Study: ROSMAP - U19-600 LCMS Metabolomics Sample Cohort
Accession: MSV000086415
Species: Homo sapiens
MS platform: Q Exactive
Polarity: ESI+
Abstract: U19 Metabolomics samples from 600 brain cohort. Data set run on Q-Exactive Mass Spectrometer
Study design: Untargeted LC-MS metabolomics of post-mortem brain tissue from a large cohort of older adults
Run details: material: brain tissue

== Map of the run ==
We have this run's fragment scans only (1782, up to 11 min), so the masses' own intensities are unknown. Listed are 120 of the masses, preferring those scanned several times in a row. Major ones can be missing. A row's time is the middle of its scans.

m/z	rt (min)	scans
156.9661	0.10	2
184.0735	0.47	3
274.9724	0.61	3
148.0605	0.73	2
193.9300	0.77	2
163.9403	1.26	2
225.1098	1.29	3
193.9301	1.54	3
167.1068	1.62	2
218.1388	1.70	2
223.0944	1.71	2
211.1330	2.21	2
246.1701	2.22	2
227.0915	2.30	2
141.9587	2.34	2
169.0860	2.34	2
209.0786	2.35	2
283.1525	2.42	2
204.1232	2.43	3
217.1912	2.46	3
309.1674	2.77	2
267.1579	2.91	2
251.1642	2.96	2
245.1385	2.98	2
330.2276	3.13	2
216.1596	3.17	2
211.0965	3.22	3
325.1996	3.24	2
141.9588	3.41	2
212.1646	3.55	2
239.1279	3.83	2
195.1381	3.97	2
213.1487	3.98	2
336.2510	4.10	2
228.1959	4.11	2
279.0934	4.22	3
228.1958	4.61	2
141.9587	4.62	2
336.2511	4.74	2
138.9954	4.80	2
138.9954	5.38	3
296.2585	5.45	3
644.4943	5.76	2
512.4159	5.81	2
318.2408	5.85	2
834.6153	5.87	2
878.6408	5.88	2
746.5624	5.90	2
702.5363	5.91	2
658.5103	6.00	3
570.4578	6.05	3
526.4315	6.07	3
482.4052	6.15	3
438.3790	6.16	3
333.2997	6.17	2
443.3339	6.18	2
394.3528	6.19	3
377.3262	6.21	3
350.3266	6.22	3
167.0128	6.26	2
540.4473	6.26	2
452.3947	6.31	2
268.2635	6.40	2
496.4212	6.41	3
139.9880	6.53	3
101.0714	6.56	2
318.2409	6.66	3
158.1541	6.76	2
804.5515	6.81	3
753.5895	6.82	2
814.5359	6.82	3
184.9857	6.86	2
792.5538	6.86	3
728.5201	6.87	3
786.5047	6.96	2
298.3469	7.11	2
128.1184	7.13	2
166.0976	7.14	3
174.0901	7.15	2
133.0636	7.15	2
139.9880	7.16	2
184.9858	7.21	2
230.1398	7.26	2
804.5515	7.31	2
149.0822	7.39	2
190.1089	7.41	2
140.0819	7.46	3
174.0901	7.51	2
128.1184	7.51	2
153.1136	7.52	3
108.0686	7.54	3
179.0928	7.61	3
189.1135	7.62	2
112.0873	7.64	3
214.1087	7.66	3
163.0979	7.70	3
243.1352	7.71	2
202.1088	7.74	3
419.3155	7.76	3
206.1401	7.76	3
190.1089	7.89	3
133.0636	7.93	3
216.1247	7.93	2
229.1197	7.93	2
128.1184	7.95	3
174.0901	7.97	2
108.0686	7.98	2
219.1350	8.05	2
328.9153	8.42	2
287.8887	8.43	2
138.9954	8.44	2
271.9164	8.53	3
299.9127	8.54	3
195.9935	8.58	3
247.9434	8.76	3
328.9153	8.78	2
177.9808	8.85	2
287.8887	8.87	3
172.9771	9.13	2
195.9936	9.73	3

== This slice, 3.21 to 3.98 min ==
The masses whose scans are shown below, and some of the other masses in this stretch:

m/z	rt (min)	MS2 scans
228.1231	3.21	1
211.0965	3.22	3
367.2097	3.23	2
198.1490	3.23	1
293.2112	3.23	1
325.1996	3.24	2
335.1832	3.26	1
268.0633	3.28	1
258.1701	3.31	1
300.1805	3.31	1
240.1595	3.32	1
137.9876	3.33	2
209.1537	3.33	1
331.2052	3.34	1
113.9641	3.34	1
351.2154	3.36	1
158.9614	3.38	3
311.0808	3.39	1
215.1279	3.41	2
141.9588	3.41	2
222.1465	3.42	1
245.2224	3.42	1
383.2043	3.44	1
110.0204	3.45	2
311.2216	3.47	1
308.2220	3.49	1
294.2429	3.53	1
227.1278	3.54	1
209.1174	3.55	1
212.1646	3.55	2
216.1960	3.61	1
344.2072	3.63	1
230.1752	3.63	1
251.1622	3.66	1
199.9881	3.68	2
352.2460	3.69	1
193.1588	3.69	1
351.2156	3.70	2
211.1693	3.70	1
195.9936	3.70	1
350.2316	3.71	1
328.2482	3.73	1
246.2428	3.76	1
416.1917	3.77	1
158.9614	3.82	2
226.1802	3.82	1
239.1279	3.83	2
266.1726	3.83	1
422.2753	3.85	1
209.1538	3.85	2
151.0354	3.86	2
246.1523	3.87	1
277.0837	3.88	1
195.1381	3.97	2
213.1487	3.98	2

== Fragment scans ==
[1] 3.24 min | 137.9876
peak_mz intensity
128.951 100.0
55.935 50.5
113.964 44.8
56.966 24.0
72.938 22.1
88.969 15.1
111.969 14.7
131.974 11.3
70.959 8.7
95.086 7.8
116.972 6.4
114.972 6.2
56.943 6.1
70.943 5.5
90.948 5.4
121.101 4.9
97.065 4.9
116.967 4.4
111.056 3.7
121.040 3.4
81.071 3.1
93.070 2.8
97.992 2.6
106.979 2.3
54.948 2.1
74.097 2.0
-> Reads as inorganic or metal-containing ion. (p = 0.80)

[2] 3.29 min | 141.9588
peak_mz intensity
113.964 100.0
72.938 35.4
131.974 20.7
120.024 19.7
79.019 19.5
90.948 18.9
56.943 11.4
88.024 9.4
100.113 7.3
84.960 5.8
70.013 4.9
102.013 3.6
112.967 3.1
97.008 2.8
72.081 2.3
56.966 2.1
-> Reads as inorganic or metal-containing ion. (p = 0.80)

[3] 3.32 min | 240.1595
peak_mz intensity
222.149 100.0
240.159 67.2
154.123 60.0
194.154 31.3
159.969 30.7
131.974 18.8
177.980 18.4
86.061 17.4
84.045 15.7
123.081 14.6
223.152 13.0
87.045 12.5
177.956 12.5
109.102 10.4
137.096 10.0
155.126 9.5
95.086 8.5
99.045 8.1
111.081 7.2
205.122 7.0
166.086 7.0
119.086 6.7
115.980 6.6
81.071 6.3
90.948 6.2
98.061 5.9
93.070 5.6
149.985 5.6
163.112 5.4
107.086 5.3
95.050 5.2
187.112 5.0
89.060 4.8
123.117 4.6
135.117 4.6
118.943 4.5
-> Likely formula C13H21NO3 ([M+H]+, ion C13H22NO3+). (p = 0.78).
Annotated peaks:
m/z 240.159 C13H22NO3+ (precursor)
m/z 222.149 C13H20NO2+ loss of H2O
m/z 205.122 C13H17O2+ loss of H2O + NH3
m/z 194.154 C12H20NO+ loss of CH2O2
m/z 187.112 C13H15O+ loss of 2 H2O + NH3
m/z 166.086 C9H12NO2+ loss of C4H10O
m/z 163.112 C11H15O+ loss of C2H7NO2
m/z 154.123 C9H16NO+ loss of C4H6O2
m/z 137.096 C9H13O+ loss of C4H9NO2
m/z 135.117 C10H15+ loss of C3H7NO3
m/z 123.117 C9H15+ loss of C4H7NO3
m/z 123.081 C8H11O+ loss of C5H11NO2
m/z 119.086 C9H11+ loss of C4H11NO3
m/z 111.081 C7H11O+ loss of C6H11NO2
m/z 109.102 C8H13+ loss of C5H9NO3
m/z 107.086 C8H11+ loss of C5H11NO3
m/z 99.045 C5H7O2+ loss of C8H15NO
m/z 98.061 C5H8NO+ loss of C8H14O2
m/z 95.086 C7H11+ loss of C6H11NO3
m/z 95.050 C6H7O+ loss of C7H15NO2
m/z 93.070 C7H9+ loss of C6H13NO3
m/z 87.045 C4H7O2+ loss of C9H15NO
m/z 86.061 C4H8NO+ loss of C9H14O2
m/z 84.045 C4H6NO+ loss of C9H16O2
m/z 81.071 C6H9+ loss of C7H13NO3

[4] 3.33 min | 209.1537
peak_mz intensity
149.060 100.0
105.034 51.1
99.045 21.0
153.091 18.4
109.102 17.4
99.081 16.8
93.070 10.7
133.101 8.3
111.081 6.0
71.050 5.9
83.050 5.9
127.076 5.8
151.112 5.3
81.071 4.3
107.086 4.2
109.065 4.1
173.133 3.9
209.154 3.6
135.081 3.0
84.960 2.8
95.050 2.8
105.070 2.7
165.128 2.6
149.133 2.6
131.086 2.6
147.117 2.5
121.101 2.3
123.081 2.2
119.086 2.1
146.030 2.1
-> Likely formula C13H20O2 ([M+H]+, ion C13H21O2+). (p = 0.88).
Annotated peaks:
m/z 209.154 C13H21O2+ (precursor)
m/z 153.091 C9H13O2+ loss of C4H8
m/z 151.112 C10H15O+ loss of C3H6O
m/z 133.101 C10H13+ loss of C3H8O2
m/z 127.076 C7H11O2+ loss of C6H10
m/z 111.081 C7H11O+ loss of C6H10O
m/z 109.102 C8H13+ loss of C5H8O2
m/z 109.065 C7H9O+ loss of C6H12O
m/z 107.086 C8H11+ loss of C5H10O2
m/z 105.034 C7H5O+
m/z 99.081 C6H11O+ loss of C7H10O
m/z 99.045 C5H7O2+ loss of C8H14
m/z 93.070 C7H9+ loss of C6H12O2
m/z 83.050 C5H7O+ loss of C8H14O
m/z 81.071 C6H9+ loss of C7H12O2
m/z 71.050 C4H7O+ loss of C9H14O

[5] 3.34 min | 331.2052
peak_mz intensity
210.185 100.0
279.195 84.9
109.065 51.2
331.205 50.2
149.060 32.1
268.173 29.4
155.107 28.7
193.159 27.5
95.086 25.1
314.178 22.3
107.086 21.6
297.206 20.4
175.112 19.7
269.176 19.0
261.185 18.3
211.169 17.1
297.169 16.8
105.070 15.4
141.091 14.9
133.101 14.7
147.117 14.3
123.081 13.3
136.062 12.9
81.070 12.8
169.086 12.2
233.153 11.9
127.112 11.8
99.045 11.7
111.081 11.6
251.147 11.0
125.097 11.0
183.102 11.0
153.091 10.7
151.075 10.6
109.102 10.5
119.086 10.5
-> The ion is C16H31N2O3S+. A better scan would help confirm this. (p = 0.92).
Annotated peaks:
m/z 331.205 C16H31N2O3S+ (precursor)
m/z 268.173 C15H26NOS+ loss of CH5NO2
m/z 251.147 C15H23OS+
m/z 211.169 C13H23O2+ loss of C3H8N2OS
m/z 210.185 C13H24NO+ loss of C3H7NO2S
m/z 193.159 C13H21O+ loss of C3H10N2O2S
m/z 183.102 C10H15O3+ loss of C6H16N2S
m/z 175.112 C12H15O+
m/z 169.086 C9H13O3+ loss of C7H18N2S
m/z 155.107 C9H15O2+ loss of C7H16N2OS
m/z 153.091 C9H13O2+ loss of C7H18N2OS
m/z 151.075 C9H11O2+
m/z 149.060 C9H9O2+
m/z 147.117 C11H15+
m/z 141.091 C8H13O2+ loss of C8H18N2OS
m/z 133.101 C10H13+
m/z 127.112 C8H15O+
m/z 125.097 C8H13O+
m/z 123.081 C8H11O+
m/z 119.086 C9H11+
m/z 111.081 C7H11O+
m/z 109.102 C8H13+
m/z 109.065 C7H9O+
m/z 107.086 C8H11+
m/z 105.070 C8H9+
m/z 99.045 C5H7O2+
m/z 95.086 C7H11+
m/z 81.070 C6H9+

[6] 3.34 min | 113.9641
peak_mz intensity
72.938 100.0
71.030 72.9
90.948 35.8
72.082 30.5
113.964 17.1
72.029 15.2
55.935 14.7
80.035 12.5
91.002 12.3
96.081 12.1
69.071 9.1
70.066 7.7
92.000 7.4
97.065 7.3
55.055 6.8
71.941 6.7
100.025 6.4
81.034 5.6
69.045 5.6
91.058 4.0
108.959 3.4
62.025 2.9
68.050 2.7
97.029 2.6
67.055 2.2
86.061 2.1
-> Probably not a sample metabolite as such: iron adduct ion, FeC2H4NO+. A better scan would help confirm this. (p = 0.95)

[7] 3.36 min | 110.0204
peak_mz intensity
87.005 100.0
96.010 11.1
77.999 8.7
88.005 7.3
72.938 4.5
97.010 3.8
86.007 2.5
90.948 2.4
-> Reads as inorganic or metal-containing ion. (p = 0.92)

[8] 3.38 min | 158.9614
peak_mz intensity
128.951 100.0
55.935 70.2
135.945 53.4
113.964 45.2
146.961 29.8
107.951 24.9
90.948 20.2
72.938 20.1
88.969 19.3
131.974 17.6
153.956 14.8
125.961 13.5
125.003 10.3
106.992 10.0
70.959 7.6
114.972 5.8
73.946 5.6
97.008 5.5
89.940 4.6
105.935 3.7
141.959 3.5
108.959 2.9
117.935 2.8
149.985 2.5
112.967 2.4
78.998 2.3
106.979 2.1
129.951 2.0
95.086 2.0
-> Reads as salt cluster ion. (p = 0.80)

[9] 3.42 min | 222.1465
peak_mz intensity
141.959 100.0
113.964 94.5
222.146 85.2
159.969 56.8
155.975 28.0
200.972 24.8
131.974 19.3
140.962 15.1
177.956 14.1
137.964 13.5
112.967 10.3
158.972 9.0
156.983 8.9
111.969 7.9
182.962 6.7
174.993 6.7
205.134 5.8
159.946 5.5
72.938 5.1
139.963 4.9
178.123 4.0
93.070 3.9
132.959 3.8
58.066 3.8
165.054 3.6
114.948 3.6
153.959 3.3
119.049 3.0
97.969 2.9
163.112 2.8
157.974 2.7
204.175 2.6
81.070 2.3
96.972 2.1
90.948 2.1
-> Reads as inorganic or metal-containing ion. (p = 0.80)

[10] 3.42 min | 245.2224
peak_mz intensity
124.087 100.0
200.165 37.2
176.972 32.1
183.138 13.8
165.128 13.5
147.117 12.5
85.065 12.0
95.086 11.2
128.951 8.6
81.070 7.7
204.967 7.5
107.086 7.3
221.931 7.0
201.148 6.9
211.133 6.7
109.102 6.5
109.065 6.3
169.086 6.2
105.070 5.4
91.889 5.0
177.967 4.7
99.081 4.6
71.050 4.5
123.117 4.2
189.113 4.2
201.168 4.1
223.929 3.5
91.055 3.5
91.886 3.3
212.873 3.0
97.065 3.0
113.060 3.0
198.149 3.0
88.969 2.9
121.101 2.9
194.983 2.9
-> Mass differences fit C2H7N to 200.165. Low-mass fragments fit 85.065 C5H9O+. Formula: undetermined. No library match.

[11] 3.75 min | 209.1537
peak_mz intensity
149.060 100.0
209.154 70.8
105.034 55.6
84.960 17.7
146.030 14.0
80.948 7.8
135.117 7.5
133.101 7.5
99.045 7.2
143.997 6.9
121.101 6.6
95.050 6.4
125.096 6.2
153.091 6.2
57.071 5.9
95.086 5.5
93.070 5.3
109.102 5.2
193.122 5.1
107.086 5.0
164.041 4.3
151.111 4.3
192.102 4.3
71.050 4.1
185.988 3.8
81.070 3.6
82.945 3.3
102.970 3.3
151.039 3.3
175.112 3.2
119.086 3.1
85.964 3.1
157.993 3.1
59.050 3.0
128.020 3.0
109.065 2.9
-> Tentative composition C13H21O2+. Some main peaks are unassigned, so the spectrum may be mixed.

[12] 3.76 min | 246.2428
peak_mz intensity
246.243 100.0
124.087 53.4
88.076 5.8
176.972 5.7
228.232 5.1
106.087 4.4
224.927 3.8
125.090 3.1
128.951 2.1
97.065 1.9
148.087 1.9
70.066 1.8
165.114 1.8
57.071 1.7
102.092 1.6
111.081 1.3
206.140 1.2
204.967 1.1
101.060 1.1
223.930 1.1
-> Tentative composition C14H32NO2+.

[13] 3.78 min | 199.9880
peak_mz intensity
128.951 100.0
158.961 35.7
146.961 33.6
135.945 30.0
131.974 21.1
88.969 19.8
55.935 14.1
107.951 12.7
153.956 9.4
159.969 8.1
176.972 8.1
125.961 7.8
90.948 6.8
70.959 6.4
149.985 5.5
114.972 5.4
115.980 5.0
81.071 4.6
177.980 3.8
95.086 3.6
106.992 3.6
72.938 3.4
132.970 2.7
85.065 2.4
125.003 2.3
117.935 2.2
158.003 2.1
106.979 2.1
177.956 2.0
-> Reads as inorganic or metal-containing ion. (p = 0.80)

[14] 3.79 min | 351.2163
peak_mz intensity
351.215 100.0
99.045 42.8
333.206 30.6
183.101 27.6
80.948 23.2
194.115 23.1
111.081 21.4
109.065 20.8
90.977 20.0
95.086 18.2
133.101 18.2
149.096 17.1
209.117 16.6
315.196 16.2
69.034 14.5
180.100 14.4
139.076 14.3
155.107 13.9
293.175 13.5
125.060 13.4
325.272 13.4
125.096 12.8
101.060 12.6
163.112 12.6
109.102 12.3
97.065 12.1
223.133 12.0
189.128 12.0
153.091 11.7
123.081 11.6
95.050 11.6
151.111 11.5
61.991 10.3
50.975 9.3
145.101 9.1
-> Mass differences fit H2O to 333.206, 2 H2O to 315.196. Low-mass fragments fit 163.112 C11H15O+, 149.096 C10H13O+, 145.101 C11H13+, 139.076 C8H11O2+, 133.101 C10H13+, 125.096 C8H13O+, 125.060 C7H9O2+, 123.081 C8H11O+, 111.081 C7H11O+, 109.102 C8H13+, 109.065 C7H9O+, 101.060 C5H9O2+, 99.045 C5H7O2+, 97.065 C6H9O+, 95.086 C7H11+, 95.050 C6H7O+, 69.034 C4H5O+. Formula: undetermined. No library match.

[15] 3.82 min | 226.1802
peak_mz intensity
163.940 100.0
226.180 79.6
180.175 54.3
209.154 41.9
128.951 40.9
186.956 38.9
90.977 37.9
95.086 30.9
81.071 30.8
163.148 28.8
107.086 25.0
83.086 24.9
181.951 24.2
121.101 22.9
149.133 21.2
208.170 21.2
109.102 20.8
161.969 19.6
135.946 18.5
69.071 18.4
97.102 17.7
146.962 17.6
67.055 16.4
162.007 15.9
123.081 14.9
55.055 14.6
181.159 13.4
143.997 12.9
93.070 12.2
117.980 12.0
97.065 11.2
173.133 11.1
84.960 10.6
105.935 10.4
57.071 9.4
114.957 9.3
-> The ion is C13H24NO2+. A better scan would help confirm this. (p = 0.96).
Annotated peaks:
m/z 226.180 C13H24NO2+ (precursor)
m/z 209.154 C13H21O2+ loss of NH3
m/z 208.170 C13H22NO+ loss of H2O
m/z 181.159 C12H21O+ loss of CH3NO
m/z 180.175 C12H22N+ loss of CH2O2
m/z 173.133 C13H17+ loss of 2 H2O + NH3
m/z 163.148 C12H19+ loss of CH5NO2
m/z 149.133 C11H17+ loss of C2H7NO2
m/z 123.081 C8H11O+ loss of C5H13NO
m/z 121.101 C9H13+ loss of C4H11NO2
m/z 109.102 C8H13+ loss of C5H11NO2
m/z 107.086 C8H11+ loss of C5H13NO2
m/z 97.102 C7H13+ loss of C6H11NO2
m/z 97.065 C6H9O+ loss of C7H15NO
m/z 95.086 C7H11+ loss of C6H13NO2
m/z 93.070 C7H9+ loss of C6H15NO2
m/z 83.086 C6H11+ loss of C7H13NO2
m/z 81.071 C6H9+ loss of C7H15NO2
m/z 69.071 C5H9+ loss of C8H15NO2
m/z 67.055 C5H7+ loss of C8H17NO2
m/z 57.071 C4H9+ loss of C9H15NO2
m/z 55.055 C4H7+ loss of C9H17NO2

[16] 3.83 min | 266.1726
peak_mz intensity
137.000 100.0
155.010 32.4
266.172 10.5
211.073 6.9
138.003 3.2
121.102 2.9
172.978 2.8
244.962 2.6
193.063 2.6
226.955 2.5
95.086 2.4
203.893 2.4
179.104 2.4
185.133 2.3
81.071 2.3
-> The ion is C13H25NNaO3+. This ion alone may not settle the call.

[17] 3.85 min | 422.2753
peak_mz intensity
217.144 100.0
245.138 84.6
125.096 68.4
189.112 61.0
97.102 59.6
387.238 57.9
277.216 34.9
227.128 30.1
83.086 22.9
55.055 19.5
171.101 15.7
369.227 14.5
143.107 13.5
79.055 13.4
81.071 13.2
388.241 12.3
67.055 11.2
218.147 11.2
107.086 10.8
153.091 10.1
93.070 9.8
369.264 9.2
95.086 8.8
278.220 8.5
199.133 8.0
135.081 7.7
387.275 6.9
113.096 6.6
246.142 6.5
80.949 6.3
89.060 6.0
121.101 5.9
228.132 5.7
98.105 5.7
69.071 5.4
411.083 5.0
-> Tentative composition C20H40NO8+.
Annotated peaks:
m/z 277.216 C18H29O2+
m/z 245.138 C12H21O5+ loss of C8H19NO3
m/z 227.128 C12H19O4+
m/z 217.144 C11H21O4+
m/z 199.133 C11H19O3+
m/z 189.112 C9H17O4+
m/z 171.101 C9H15O3+
m/z 153.091 C9H13O2+
m/z 143.107 C8H15O2+
m/z 135.081 C9H11O+
m/z 125.096 C8H13O+
m/z 121.101 C9H13+
m/z 113.096 C7H13O+
m/z 107.086 C8H11+
m/z 97.102 C7H13+
m/z 95.086 C7H11+
m/z 93.070 C7H9+
m/z 89.060 C4H9O2+
m/z 83.086 C6H11+
m/z 81.071 C6H9+
m/z 79.055 C6H7+
m/z 69.071 C5H9+
m/z 67.055 C5H7+
m/z 55.055 C4H7+

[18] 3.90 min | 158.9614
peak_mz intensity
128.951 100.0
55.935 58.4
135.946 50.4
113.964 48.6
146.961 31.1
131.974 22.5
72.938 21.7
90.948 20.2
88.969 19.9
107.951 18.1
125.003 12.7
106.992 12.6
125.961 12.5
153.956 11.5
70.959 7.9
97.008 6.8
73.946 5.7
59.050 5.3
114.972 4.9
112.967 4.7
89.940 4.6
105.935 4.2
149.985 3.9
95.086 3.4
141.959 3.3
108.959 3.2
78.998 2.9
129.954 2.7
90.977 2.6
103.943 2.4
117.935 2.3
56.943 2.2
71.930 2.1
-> Reads as salt cluster ion. (p = 0.80)

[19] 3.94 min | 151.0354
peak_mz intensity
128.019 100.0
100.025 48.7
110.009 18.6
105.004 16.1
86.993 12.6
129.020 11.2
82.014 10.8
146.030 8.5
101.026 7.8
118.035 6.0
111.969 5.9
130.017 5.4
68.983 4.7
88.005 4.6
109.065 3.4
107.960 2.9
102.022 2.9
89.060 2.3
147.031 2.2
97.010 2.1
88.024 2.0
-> Probably not a sample metabolite as such: magnesium adduct ion, MgC5H7N2O2+. (p = 0.79)

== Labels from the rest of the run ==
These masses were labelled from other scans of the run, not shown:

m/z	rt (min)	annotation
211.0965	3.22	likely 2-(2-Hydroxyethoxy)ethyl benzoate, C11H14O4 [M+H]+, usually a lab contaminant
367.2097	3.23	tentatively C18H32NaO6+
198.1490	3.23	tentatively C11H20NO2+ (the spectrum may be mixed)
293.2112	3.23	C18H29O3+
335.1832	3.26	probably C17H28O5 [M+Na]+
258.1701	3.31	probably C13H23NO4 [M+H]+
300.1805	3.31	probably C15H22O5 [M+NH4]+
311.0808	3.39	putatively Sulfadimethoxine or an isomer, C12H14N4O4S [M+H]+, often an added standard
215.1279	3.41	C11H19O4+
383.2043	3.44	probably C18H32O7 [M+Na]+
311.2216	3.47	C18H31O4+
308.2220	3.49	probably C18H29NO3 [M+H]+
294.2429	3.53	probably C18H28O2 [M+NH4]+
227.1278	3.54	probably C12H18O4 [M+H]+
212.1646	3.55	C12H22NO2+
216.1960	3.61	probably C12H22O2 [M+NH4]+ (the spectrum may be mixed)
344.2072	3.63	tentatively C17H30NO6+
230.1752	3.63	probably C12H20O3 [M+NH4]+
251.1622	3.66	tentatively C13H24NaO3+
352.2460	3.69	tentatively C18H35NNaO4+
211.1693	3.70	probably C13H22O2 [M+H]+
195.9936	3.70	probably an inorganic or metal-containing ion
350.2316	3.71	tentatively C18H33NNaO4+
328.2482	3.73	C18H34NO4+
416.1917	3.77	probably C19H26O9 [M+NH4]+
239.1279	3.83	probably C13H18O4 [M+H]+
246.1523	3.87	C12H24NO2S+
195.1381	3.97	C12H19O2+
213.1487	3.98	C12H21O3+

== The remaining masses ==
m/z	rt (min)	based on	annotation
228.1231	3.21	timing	probably [M+NH4]+ of the molecule that gives 211.0965 (likely 2-(2-Hydroxyethoxy)ethyl benzoate), usually a lab contaminant
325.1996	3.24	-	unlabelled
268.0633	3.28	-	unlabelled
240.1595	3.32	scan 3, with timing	probably [M+H-H2O]+ of the molecule that gives 258.1701 (C13H23NO4)
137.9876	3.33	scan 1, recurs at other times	probably an inorganic or metal-containing ion (perhaps background, or a peak's tail)
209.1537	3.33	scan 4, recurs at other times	probably C13H20O2 [M+H]+ (perhaps background, or a peak's tail)
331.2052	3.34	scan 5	probably C16H31N2O3S+
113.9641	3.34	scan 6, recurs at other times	probably an iron adduct ion (perhaps background, or a peak's tail)
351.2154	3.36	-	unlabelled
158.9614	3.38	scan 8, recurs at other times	probably a salt cluster ion (perhaps background, or a peak's tail)
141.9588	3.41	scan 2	probably an inorganic or metal-containing ion
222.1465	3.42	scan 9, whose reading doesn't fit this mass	unlabelled
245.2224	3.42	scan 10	unlabelled
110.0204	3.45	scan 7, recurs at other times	probably an inorganic or metal-containing ion (perhaps background, or a peak's tail)
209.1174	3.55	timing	probably [M+H-H2O]+ of the molecule that gives 227.1278 (C12H18O4)
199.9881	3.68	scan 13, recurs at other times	probably an inorganic or metal-containing ion (perhaps background, or a peak's tail)
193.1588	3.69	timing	probably [M+H-H2O]+ of the molecule that gives 211.1693 (C13H22O2)
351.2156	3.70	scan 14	unlabelled
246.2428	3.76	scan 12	tentatively C14H32NO2+
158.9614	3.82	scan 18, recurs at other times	probably a salt cluster ion (perhaps background, or a peak's tail)
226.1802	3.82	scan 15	probably C13H24NO2+
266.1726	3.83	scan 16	probably C13H25NNaO3+
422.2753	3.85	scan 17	tentatively C20H40NO8+
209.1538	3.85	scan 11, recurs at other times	tentatively C13H21O2+ (the spectrum may be mixed) (perhaps background, or a peak's tail)
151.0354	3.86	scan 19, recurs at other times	probably a magnesium adduct ion (perhaps background, or a peak's tail)
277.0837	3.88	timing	probably [M+K]+ of the molecule that gives 239.1279 (C13H18O4)

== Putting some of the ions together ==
- At 3.22 min, 2 masses probably come from one molecule, likely 2-(2-Hydroxyethoxy)ethyl benzoate (C11H14O4), usually a lab contaminant: 211.0965 [M+H]+ and 228.1231 [M+NH4]+.
- At 3.31 min, 2 masses probably come from one molecule, C13H23NO4: 258.1701 [M+H]+ and 240.1595 [M+H-H2O]+.
- At 3.54 min, 2 masses probably come from one molecule, C12H18O4: 227.1278 [M+H]+ and 209.1174 [M+H-H2O]+.
- At 3.70 min, 2 masses probably come from one molecule, C13H22O2: 211.1693 [M+H]+ and 193.1588 [M+H-H2O]+.
- At 3.83 min, 2 masses probably come from one molecule, C13H18O4: 239.1279 [M+H]+ and 277.0837 [M+K]+.